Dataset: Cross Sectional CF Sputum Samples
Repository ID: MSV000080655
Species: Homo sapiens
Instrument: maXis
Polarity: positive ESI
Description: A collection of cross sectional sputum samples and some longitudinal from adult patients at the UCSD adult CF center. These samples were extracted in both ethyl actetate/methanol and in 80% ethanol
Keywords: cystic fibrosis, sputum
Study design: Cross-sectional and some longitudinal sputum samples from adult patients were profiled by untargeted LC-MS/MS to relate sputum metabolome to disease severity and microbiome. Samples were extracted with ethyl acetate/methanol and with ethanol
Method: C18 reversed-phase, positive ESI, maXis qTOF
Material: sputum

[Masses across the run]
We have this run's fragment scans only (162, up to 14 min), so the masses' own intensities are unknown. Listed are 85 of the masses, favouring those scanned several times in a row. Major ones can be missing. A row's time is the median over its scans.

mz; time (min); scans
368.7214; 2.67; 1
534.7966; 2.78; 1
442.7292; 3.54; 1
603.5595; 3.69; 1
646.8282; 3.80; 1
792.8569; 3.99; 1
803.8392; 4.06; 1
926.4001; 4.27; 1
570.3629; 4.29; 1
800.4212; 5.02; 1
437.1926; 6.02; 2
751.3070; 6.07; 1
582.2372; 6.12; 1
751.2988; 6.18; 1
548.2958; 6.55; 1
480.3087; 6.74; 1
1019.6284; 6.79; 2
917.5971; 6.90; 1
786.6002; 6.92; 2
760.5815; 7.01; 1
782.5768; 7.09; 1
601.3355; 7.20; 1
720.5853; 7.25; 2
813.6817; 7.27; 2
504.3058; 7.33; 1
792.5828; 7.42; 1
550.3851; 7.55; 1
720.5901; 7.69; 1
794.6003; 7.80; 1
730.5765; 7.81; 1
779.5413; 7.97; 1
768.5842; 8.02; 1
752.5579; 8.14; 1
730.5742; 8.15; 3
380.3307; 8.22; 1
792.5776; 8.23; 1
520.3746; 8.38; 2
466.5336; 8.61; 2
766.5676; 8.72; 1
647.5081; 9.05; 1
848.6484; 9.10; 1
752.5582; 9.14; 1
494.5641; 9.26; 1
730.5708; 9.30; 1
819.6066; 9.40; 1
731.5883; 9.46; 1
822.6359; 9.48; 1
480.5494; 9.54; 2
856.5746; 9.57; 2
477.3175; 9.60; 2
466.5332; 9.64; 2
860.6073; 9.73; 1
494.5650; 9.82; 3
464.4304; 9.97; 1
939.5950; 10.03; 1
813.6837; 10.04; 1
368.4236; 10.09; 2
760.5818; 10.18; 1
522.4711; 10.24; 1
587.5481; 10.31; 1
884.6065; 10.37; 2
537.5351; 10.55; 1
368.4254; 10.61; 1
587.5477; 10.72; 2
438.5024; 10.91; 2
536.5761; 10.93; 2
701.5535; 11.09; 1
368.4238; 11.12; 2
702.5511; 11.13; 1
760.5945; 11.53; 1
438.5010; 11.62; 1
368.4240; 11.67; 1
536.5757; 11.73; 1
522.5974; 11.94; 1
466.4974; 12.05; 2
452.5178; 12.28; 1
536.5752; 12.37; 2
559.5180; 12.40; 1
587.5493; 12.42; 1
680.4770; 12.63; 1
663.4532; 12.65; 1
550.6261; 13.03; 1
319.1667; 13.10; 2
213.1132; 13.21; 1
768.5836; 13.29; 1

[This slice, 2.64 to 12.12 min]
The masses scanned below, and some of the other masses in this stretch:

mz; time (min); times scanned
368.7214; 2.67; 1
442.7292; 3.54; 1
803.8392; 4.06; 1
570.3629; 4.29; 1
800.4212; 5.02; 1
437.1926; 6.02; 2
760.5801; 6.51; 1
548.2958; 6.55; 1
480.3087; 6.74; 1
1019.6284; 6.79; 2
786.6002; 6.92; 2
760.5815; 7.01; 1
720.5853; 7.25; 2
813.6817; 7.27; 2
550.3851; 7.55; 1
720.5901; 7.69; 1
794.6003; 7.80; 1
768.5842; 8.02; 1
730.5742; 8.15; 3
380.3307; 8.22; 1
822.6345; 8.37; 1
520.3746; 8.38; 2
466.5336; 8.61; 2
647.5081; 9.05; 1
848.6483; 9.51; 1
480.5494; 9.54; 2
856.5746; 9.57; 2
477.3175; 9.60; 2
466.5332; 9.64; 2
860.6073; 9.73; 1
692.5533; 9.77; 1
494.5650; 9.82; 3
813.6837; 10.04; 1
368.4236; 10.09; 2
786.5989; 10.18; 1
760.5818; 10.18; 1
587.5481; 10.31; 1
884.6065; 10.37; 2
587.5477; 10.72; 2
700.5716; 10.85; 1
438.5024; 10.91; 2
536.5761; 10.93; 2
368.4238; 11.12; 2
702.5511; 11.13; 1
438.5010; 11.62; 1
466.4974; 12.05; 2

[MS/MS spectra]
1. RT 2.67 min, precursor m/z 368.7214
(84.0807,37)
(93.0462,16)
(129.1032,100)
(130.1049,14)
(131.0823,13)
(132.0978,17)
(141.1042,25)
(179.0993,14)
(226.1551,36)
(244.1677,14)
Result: By mass alone: 129.1032 C6H13N2O+, 84.0807 C5H10N+. Often a marker: 84.0807 (lysine or pipecolate immonium); isomers are possible.

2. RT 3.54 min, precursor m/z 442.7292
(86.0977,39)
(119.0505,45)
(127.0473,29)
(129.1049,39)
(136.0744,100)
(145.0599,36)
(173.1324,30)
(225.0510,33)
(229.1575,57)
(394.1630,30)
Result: By mass alone: 173.1324 C13H17+, 145.0599 C5H9N2O3+.

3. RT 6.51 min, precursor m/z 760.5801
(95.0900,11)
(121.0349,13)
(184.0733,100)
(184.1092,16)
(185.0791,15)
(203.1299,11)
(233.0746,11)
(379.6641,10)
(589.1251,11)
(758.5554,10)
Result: Fragments are those of a phosphatidylcholine. Mass fits PC 34:1, C42H82NO8P, as [M+H]+.
Peaks:
184.1092 C6H19NO3P+
203.1299 C13H17NO+•

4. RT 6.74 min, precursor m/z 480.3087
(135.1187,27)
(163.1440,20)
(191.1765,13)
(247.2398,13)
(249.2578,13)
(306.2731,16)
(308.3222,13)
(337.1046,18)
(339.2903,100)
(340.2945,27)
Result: Fragments are those of a lysophosphatidylethanolamine. Mass fits LPE 18:1, C23H46NO7P, as [M+H]+.
Peaks:
249.2578 C18H33+
339.2903 C21H39O3+

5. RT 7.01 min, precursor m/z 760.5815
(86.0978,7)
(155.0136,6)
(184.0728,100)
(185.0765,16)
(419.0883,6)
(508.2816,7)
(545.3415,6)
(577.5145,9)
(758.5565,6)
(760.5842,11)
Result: phosphatidylcholine; PC 34:1; C42H82NO8P; [M+H]+. Sum composition; the individual chains are not resolved.

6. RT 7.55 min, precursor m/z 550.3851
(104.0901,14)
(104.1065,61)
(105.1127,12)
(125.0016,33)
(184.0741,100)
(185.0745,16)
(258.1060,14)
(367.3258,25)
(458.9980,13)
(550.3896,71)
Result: LPC 20:1, C28H56NO7P, [M+H]+; lysophosphatidylcholine by its class-specific fragments. The chain is known only by its carbons and double bonds.
Peaks:
104.1065 C5H14NO+
367.3258 C26H41N+•
550.3896 precursor

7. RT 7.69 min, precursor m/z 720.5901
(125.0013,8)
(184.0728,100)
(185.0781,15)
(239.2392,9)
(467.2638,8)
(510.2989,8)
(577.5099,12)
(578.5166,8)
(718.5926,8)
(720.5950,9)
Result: Level 3: PC O-32:0 | C40H82NO7P | [M+H]+.

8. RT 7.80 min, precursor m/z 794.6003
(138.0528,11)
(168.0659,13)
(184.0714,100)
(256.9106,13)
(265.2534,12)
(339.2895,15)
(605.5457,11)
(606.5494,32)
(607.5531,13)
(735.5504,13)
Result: [M+H]+ of PC O-38:5, C46H84NO7P (rule-based lipid annotation). Sum composition; the individual chains are not resolved.
Peaks:
168.0659 C8H10NO3+
265.2534 C18H33O+
339.2895 C21H39O3+

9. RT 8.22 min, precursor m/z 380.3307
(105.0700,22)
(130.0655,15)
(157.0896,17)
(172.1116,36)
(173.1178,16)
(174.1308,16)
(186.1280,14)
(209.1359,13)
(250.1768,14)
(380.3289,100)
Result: By mass alone: 172.1116 C12H14N+, 130.0655 C9H8N+, 105.0700 C8H9+. Often a marker: 130.0655 (indole methylene); isomers are possible. Ranked ion formulas (unconfirmed): C27H42N+ 0.36.

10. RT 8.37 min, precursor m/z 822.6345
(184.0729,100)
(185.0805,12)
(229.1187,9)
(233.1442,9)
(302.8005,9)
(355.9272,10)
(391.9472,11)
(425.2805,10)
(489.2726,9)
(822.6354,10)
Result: Lipid: PC O-40:5 (C48H88NO7P, [M+H]+). Only the total of carbons and double bonds is known.
Peaks:
185.0805 C9H13O4+
229.1187 C8H22O5P+
425.2805 C24H42O4P+
822.6354 precursor

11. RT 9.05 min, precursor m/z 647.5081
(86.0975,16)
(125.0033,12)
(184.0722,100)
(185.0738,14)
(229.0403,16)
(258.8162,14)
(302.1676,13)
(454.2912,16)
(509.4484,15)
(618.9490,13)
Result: [M+H]+ of SM 30:1;O2, C35H71N2O6P (rule-based lipid annotation).
Peaks:
86.0975 C5H12N+

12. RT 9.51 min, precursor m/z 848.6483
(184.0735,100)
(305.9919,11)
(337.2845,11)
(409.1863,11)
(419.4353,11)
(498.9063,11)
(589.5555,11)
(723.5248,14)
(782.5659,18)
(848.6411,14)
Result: [M+H]+ of PC O-42:6, C50H90NO7P (rule-based lipid annotation).
Peaks:
337.2845 C18H42O3P+
589.5555 C39H73O3+

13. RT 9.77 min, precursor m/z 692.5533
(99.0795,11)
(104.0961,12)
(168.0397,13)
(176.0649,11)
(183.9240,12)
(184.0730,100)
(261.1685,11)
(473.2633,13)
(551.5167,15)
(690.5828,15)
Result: Tentative composition C38H79NO7P+. This scan alone may not settle the call.

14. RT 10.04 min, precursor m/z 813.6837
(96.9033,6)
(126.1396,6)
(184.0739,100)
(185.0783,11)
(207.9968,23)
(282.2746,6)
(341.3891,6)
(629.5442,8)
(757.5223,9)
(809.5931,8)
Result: [M+H]+ of SM 42:2;O2, C47H93N2O6P (rule-based lipid annotation). Sum composition; the individual chains are not resolved.
Peaks:
341.3891 C22H49N2+

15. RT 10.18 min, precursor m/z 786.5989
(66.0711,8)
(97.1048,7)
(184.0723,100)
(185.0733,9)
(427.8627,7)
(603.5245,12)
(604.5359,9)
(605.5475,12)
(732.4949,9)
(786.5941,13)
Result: [M+H]+ of PC 36:2, C44H84NO8P (rule-based lipid annotation).
Peaks:
605.5475 C39H73O4+
786.5941 precursor

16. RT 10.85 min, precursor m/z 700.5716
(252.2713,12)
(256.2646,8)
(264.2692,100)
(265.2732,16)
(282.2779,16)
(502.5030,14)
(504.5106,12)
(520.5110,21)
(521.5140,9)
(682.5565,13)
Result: Fragments are those of a hexosylceramide. Mass fits HexCer 18:1;O2/16:0, C40H77NO8, as [M+H]+.
Peaks:
256.2646 C16H34NO+
264.2692 C18H34N+
282.2779 C18H36NO+
504.5106 C34H66NO+
520.5110 C34H66NO2+

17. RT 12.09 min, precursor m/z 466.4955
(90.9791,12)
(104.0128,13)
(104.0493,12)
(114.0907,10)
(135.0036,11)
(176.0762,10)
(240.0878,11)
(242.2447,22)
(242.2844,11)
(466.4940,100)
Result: By mass alone: 104.0493 C7H6N+.

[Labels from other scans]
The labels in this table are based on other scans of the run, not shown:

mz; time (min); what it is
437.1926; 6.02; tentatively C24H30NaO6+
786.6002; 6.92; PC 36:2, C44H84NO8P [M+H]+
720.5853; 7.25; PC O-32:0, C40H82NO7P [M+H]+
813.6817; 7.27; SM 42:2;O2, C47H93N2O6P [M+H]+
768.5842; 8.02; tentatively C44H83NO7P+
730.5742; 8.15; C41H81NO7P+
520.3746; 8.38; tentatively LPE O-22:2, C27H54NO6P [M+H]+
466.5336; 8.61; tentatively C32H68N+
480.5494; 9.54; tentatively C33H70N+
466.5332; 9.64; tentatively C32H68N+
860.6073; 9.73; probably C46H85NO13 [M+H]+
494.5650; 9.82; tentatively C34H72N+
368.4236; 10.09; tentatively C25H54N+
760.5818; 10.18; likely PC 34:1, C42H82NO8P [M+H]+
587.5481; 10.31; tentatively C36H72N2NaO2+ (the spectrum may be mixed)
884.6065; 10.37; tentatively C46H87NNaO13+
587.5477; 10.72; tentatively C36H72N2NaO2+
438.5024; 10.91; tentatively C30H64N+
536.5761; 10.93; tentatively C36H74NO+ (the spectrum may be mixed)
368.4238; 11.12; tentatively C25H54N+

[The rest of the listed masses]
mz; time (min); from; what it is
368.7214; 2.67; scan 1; no label
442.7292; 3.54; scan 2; no label
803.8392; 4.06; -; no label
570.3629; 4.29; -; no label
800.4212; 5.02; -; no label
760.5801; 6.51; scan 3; PC 34:1, C42H82NO8P [M+H]+
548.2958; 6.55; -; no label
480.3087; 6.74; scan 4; LPE 18:1, C23H46NO7P [M+H]+
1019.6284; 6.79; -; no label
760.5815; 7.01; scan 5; PC 34:1, C42H82NO8P [M+H]+
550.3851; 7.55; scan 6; LPC 20:1, C28H56NO7P [M+H]+
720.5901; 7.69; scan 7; PC O-32:0, C40H82NO7P [M+H]+
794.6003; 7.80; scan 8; PC O-38:5, C46H84NO7P [M+H]+
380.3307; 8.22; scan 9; no label
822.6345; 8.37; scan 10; PC O-40:5, C48H88NO7P [M+H]+
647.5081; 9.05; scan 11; SM 30:1;O2, C35H71N2O6P [M+H]+
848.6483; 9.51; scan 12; PC O-42:6, C50H90NO7P [M+H]+
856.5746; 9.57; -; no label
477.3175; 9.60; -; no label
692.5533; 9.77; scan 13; tentatively C38H79NO7P+
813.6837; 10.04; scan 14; SM 42:2;O2, C47H93N2O6P [M+H]+
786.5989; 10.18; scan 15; PC 36:2, C44H84NO8P [M+H]+
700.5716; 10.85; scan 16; HexCer 18:1;O2/16:0, C40H77NO8 [M+H]+
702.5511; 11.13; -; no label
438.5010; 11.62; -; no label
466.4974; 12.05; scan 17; no label